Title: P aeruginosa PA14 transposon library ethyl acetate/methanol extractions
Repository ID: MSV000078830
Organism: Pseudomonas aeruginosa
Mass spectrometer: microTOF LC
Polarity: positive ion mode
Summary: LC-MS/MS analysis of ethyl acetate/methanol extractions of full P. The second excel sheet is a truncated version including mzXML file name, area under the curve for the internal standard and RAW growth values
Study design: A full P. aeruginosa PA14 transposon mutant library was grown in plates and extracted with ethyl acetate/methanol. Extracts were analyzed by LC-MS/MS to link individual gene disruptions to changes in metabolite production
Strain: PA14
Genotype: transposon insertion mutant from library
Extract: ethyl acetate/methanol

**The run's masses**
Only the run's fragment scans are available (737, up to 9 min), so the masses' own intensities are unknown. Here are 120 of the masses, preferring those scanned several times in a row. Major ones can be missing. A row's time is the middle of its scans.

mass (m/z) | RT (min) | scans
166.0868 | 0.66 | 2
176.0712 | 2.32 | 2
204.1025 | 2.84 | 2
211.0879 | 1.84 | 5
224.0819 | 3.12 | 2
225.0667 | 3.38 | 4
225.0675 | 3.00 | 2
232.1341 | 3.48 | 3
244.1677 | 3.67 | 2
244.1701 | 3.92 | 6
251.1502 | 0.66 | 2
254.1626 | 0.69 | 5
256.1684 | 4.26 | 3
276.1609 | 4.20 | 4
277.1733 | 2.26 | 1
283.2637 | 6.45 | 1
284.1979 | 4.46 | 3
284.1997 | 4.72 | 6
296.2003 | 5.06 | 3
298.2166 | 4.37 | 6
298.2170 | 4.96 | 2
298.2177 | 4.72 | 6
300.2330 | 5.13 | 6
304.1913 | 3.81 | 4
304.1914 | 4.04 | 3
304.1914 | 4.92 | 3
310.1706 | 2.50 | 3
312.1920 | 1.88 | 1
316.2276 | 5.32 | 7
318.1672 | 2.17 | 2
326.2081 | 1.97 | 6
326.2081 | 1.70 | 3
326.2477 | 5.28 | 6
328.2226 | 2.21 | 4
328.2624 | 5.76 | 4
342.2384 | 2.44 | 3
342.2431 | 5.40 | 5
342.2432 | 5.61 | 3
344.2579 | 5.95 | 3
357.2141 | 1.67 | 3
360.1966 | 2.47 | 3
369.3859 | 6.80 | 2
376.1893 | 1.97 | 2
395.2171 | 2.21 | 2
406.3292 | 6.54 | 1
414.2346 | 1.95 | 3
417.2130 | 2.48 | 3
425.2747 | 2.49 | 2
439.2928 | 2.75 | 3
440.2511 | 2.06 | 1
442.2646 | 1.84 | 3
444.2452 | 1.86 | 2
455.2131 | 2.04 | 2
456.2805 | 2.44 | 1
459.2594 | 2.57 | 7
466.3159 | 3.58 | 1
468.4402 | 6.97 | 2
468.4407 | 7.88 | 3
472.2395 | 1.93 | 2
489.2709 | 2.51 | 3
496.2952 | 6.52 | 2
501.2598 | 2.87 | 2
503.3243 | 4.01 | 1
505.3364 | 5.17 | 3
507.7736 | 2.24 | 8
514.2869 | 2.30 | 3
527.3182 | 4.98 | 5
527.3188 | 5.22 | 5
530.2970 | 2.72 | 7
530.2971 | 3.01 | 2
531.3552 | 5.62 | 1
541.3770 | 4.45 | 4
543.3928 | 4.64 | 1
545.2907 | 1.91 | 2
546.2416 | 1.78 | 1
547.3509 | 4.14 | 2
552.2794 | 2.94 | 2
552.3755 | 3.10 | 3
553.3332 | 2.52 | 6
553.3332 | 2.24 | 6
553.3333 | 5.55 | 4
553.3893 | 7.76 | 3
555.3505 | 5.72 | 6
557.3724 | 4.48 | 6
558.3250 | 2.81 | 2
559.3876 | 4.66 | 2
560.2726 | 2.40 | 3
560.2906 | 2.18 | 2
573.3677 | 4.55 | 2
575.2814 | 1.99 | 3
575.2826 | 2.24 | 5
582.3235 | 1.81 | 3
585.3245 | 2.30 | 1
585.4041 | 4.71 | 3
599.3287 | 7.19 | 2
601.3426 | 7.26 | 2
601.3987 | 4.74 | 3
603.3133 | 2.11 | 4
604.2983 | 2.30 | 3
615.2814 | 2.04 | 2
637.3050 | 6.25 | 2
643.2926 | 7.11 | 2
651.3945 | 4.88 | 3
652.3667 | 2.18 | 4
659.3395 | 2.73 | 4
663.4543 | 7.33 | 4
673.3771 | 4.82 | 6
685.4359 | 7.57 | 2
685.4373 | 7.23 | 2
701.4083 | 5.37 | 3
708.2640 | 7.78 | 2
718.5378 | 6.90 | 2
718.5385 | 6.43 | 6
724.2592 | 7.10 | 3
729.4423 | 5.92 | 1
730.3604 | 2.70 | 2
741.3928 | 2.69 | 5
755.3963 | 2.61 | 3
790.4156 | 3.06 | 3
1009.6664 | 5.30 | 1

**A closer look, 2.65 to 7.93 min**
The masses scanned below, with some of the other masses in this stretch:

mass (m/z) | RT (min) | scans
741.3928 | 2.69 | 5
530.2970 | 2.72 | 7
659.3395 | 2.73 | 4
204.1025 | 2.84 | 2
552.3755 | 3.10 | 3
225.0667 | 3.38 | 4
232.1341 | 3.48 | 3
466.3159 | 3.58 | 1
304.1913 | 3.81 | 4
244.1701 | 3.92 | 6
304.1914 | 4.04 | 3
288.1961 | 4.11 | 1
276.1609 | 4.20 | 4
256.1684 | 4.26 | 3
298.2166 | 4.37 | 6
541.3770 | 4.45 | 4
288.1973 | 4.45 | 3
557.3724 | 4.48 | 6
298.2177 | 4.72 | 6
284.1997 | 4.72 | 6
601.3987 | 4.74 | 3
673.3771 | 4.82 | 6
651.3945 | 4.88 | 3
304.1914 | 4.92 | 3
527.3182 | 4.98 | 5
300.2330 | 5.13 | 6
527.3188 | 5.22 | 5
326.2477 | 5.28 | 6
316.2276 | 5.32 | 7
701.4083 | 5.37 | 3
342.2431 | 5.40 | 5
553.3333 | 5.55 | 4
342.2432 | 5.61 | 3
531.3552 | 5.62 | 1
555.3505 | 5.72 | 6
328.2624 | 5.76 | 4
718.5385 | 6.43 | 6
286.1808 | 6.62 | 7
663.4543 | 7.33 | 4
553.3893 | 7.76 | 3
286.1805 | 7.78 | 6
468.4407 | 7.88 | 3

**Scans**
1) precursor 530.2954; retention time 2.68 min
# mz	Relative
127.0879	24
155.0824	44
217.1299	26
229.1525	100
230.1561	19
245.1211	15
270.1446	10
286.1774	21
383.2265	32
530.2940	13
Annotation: Ion C27H40N5O6+, likely [M+H]+ of C27H39N5O6; structure open. Confidence 0.92. Likely class: Polypeptides.
Peak assignments: 127.0879 C6H11N2O+ | 155.0824 C7H11N2O2+ | 217.1299 C8H17N4O3+ | 229.1525 C11H21N2O3+ | 270.1446 C12H20N3O4+ | 530.2940 precursor
Structure candidates for C27H39N5O6 [M+H]+, most likely first: 38% CCC(C)C(NC(=O)C1CCCN1C(=O)CNC(=O)C1CCCN1C(=O)C(N)Cc1ccccc1)C(=O)O | 12% CC(C)CC(NC(=O)C1CCCN1C(=O)CNC(=O)C1CCCN1C(=O)C(N)Cc1ccccc1)C(=O)O (in silico) | 50% something else

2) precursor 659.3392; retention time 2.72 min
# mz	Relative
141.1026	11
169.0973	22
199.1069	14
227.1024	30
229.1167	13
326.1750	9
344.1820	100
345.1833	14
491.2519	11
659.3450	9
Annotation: Ion C32H47N6O9+, likely [M+H]+ of C32H46N6O9; structure open. Confidence 0.99. Likely class: Carboxylic acids and derivatives.
Peak assignments: 141.1026 C7H13N2O+ | 169.0973 C8H13N2O2+ | 199.1069 C9H15N2O3+ | 326.1750 C20H24NO3+ | 659.3450 precursor
Structure candidates for C32H46N6O9 [M+H]+, most likely first: 23% CC(N)C(=O)N1CCCC1C(=O)NC(Cc1ccccc1)C(=O)N1CCCC1C(=O)NC(CCC(=O)O)C(=O)NC(C(=O)O)C(C)C (in silico) | 77% something else

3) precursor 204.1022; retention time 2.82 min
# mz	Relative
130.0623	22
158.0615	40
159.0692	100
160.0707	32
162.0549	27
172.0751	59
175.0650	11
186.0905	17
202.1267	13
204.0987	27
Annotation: Ion C12H14NO2+, likely [M+H]+ of C12H13NO2; structure open. Confidence 0.95.
Peak assignments: 158.0615 C10H8NO+ loss of C2H6O | 162.0549 C9H8NO2+ loss of C3H6 | 172.0751 C11H10NO+ loss of CH4O | 186.0905 C12H12NO+ loss of H2O
Structure candidates for C12H13NO2 [M+H]+, most likely first: 51% 1-hydroxy-2-propylquinolin-4-one, CCCc1cc(=O)c2ccccc2n1O | 49% something else

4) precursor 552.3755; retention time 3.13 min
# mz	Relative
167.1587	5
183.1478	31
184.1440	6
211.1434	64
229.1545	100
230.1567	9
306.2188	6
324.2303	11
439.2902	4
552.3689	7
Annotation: Ion C28H50N5O6+, likely [M+H]+ of C28H49N5O6; structure open. Confidence 0.94.
Peak assignments: 184.1440 C9H18N3O+ | 211.1434 C11H19N2O2+ | 229.1545 C11H21N2O3+ | 306.2188 C17H28N3O2+ | 324.2303 C17H30N3O3+ | 552.3689 precursor
Structure candidates for C28H49N5O6 [M+H]+, most likely first: 33% CC(C)CC(N)C(=O)N1CCCC1C(=O)NC(CC(C)C)C(=O)N1CCCC1C(=O)NC(CC(C)C)C(=O)O | 10% CCC(C)C(N)C(=O)N1CCCC1C(=O)NC(C(=O)N1CCCC1C(=O)NC(C(=O)O)C(C)CC)C(C)CC (in silico) | 57% something else

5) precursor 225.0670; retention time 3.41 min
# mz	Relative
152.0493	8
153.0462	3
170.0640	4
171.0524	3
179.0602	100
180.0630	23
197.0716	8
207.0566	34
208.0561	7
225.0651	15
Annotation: Best structure, with high confidence: phenazine-1-carboxylic acid, O=C(O)c1cccc2nc3ccccc3nc12 (C13H8N2O2, [M+H]+). Confidence 0.95. Likely class: Diazanaphthalenes.
Peak assignments: 152.0493 C11H6N+ loss of C2H3NO2 | 179.0602 C12H7N2+ loss of CH2O2 | 197.0716 C12H9N2O+ loss of CO | 207.0566 C13H7N2O+ loss of H2O | 225.0651 precursor
Structure candidates for C13H8N2O2 [M+H]+, most likely first: 95% phenazine-1-carboxylic acid, O=C(O)c1cccc2nc3ccccc3nc12 | 5% something else

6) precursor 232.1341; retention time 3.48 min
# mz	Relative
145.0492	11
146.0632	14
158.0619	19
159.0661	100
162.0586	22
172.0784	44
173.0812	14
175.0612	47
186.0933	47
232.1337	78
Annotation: Ion C14H18NO2+, likely [M+H]+ of C14H17NO2; structure open. Confidence 0.97. Likely class: Quinolines and derivatives.
Peak assignments: 158.0619 C10H8NO+ loss of C4H10O | 186.0933 C12H12NO+ loss of C2H6O | 232.1337 precursor
Structure candidates for C14H17NO2 [M+H]+, most likely first: 50% 1-hydroxy-2-pentylquinolin-4-one, CCCCCc1cc(=O)c2ccccc2n1O | 50% something else

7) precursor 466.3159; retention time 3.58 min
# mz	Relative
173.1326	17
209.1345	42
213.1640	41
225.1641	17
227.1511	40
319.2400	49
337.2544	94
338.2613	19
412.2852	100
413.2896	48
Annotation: [M+H]+ of C26H43NO6: glycocholic acid, CC(CCC(=O)NCC(=O)O)C1CCC2C3C(O)CC4CC(O)CCC4(C)C3CC(O)C12C, or an isomer much like it. Confidence 0.98. Likely class: Steroids and steroid derivatives.
Peak assignments: 173.1326 C13H17+ | 209.1345 C16H17+ | 213.1640 C16H21+ | 225.1641 C17H21+ | 319.2400 C24H31+ | 412.2852 C26H38NO3+ loss of 3 H2O
Structure candidates for C26H43NO6 [M+H]+, most likely first: 46% glycocholic acid, CC(CCC(=O)NCC(=O)O)C1CCC2C3C(O)CC4CC(O)CCC4(C)C3CC(O)C12C | 11% CC(CCC(=O)NCC(=O)O)C1CCC2C3(O)CCC4CC(O)CCC4(C)C3CC(O)C12C | 6% glycohyocholic acid, CC(CCC(=O)NCC(=O)O)C1CCC2C3C(O)C(O)C4CC(O)CCC4(C)C3CCC12C | 37% something else

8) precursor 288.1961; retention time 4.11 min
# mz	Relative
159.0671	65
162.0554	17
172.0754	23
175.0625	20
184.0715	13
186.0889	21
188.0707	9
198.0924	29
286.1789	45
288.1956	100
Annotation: Ion formula C18H26NO2+; adduct and structure open. Confidence 1.00.
Peak assignments: 162.0554 C9H8NO2+ loss of C9H18 | 172.0754 C11H10NO+ loss of C7H16O | 188.0707 C11H10NO2+ loss of C7H16 | 288.1956 precursor

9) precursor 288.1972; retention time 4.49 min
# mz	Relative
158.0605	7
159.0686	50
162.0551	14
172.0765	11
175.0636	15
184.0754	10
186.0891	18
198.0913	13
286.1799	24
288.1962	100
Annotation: Ion formula C18H26NO2+; adduct and structure open. Confidence 1.00. Likely class: Quinolines and derivatives.
Peak assignments: 158.0605 C10H8NO+ loss of C8H18O | 162.0551 C9H8NO2+ loss of C9H18 | 172.0765 C11H10NO+ loss of C7H16O | 186.0891 C12H12NO+ loss of C6H14O | 288.1962 precursor

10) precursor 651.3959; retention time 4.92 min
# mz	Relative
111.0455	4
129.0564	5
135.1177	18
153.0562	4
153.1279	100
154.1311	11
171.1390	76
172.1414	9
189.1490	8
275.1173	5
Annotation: Ion formula C32H59O13+; adduct and structure open. Confidence 1.00. Likely class: Fatty Acyls.
Peak assignments: 111.0455 C6H7O2+ | 129.0564 C6H9O3+ | 135.1177 C10H15+ | 153.0562 C8H9O3+ | 153.1279 C10H17O+ | 171.1390 C10H19O2+ | 189.1490 C10H21O3+

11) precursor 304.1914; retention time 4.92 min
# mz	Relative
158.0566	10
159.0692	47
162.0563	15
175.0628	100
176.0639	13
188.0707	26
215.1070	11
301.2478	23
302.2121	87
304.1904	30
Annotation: Ion formula C18H26NO3+; adduct and structure open. Confidence 0.99. Likely class: Quinolines and derivatives.
Peak assignments: 162.0563 C9H8NO2+ loss of C9H18O | 188.0707 C11H10NO2+ loss of C7H16O | 215.1070 C14H15O2+ loss of C4H11NO | 304.1904 precursor

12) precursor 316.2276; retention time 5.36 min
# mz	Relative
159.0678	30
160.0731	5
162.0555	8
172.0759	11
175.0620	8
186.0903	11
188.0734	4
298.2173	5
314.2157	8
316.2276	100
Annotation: Ion C20H30NO2+, likely [M+H]+ of C20H29NO2; structure open. Confidence 0.95. Likely class: Quinolines and derivatives.
Peak assignments: 162.0555 C9H8NO2+ loss of C11H22 | 172.0759 C11H10NO+ loss of C9H20O | 186.0903 C12H12NO+ loss of C8H18O | 298.2173 C20H28NO+ loss of H2O | 316.2276 precursor
Structure candidates for C20H29NO2 [M+H]+, most likely first: 13% CCCCCCCCCCCc1cc(O)c2ccccc2[n+]1[O-] (in silico) | 87% something else

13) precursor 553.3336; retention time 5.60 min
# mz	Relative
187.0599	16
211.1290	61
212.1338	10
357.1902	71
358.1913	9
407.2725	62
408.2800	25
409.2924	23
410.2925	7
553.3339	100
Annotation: Ion C28H50NaO9+, likely [M+Na]+ of C28H50O9; structure open. Confidence 0.97. Likely class: Fatty Acyls.
Peak assignments: 211.1290 C10H20NaO3+ | 407.2725 C22H40NaO5+ loss of C6H10O4 | 553.3339 precursor
Structure candidates for C28H50O9 [M+Na]+, most likely first: 12% CCCCCCC=CCC(CC(=O)OC(CCCCCCC)CC(=O)O)OC1OC(C)C(O)C(O)C1O | 11% CCCCCCCC=CC(CC(=O)O)OC(=O)CC(CCCCCCC)OC1OC(C)C(O)C(O)C1O (in silico) | 77% something else

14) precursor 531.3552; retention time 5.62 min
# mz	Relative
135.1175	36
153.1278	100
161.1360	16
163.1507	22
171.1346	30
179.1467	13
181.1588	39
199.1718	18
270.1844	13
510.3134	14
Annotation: Elutes with scan 13, and together they fit one molecule, C28H50O9, as [M+Na]+ there and [M+H]+ here. Tentatively CCCCC=CCCCC(CC(=O)OC(CCCCCCC)CC(=O)O)OC1OC(C)C(O)C(O)C1O or a related isomer (C28H50O9, [M+H]+). Confidence 0.51. Likely class: Fatty Acyls. This scan alone may not settle the call.
Peak assignments: 135.1175 C10H15+ | 153.1278 C10H17O+ | 181.1588 C12H21O+
Structure candidates for C28H50O9 [M+H]+, most likely first: 33% CCCCC=CCCCC(CC(=O)OC(CCCCCCC)CC(=O)O)OC1OC(C)C(O)C(O)C1O | 3% CCCCCCCC=CC(CC(=O)O)OC(=O)CC(CCCCCCC)OC1OC(C)C(O)C(O)C1O (in silico) | 64% something else

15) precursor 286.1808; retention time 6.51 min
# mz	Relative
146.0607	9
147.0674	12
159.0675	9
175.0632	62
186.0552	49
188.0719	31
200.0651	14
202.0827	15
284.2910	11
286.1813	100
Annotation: Ion C18H24NO2+, likely [M+H]+ of C18H23NO2; structure open. Confidence 0.92. Likely class: Quinolines and derivatives.
Peak assignments: 146.0607 C9H8NO+ loss of C9H16O | 186.0552 C11H8NO2+ loss of C7H16 | 188.0719 C11H10NO2+ loss of C7H14 | 286.1813 precursor

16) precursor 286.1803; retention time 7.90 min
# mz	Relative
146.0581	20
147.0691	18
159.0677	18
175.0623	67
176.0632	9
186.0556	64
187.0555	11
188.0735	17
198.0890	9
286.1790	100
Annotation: Ion C18H24NO2+, likely [M+H]+ of C18H23NO2; structure open. Confidence 0.91. Likely class: Quinolines and derivatives.
Peak assignments: 146.0581 C9H8NO+ loss of C9H16O | 186.0556 C11H8NO2+ loss of C7H16 | 198.0890 C13H12NO+ loss of C5H12O | 286.1790 precursor

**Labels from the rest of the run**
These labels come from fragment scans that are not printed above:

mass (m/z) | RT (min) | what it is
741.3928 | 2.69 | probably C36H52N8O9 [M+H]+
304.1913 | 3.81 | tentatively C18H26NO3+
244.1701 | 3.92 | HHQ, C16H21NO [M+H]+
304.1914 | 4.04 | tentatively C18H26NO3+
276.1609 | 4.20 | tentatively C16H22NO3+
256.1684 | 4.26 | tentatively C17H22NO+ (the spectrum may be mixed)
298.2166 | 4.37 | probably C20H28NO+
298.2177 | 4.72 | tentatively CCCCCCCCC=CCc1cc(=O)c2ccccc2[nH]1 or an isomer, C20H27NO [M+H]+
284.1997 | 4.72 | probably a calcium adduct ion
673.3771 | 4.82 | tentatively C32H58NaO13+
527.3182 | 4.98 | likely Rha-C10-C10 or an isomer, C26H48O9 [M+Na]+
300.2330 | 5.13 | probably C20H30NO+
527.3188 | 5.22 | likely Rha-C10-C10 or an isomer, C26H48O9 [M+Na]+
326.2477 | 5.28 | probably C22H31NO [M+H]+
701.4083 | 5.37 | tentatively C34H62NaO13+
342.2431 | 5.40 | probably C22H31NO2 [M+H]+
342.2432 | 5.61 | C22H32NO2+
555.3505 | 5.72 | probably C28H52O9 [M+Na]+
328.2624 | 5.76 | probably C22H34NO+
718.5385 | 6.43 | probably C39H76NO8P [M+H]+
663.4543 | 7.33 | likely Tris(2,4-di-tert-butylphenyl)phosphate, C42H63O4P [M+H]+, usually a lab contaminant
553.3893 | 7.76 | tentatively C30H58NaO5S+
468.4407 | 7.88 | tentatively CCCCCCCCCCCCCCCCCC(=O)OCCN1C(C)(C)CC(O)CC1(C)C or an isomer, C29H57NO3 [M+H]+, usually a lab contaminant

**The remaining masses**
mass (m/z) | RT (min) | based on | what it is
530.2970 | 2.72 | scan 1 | probably C27H39N5O6 [M+H]+
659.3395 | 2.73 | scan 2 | probably C32H46N6O9 [M+H]+
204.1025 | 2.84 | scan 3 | probably C12H13NO2 [M+H]+
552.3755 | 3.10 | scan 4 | probably C28H49N5O6 [M+H]+
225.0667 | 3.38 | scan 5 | phenazine-1-carboxylic acid, C13H8N2O2 [M+H]+
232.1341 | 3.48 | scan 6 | probably C14H17NO2 [M+H]+
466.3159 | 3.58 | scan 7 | glycocholic acid or an isomer, C26H43NO6 [M+H]+
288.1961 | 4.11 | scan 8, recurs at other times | C18H26NO2+ (perhaps background, or a peak's tail)
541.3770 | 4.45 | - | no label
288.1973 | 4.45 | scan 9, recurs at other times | C18H26NO2+ (perhaps background, or a peak's tail)
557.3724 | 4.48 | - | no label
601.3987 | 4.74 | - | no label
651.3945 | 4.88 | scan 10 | C32H59O13+
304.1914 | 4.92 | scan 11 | C18H26NO3+
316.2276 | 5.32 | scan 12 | probably C20H29NO2 [M+H]+
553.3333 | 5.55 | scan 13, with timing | probably [M+Na]+ of the molecule that gives 531.3552 (C28H50O9)
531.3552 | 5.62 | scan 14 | tentatively CCCCC=CCCCC(CC(=O)OC(CCCCCCC)CC(=O)O)OC1OC(C)C(O)C(O)C1O or an isomer, C28H50O9 [M+H]+
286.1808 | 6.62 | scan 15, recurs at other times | probably C18H23NO2 [M+H]+ (perhaps background, or a peak's tail)
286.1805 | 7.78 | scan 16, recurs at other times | probably C18H23NO2 [M+H]+ (perhaps background, or a peak's tail)

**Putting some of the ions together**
- At 5.62 min, 2 masses probably come from one molecule, tentatively CCCCC=CCCCC(CC(=O)OC(CCCCCCC)CC(=O)O)OC1OC(C)C(O)C(O)C1O or an isomer (C28H50O9): 531.3552 [M+H]+ and 553.3333 [M+Na]+.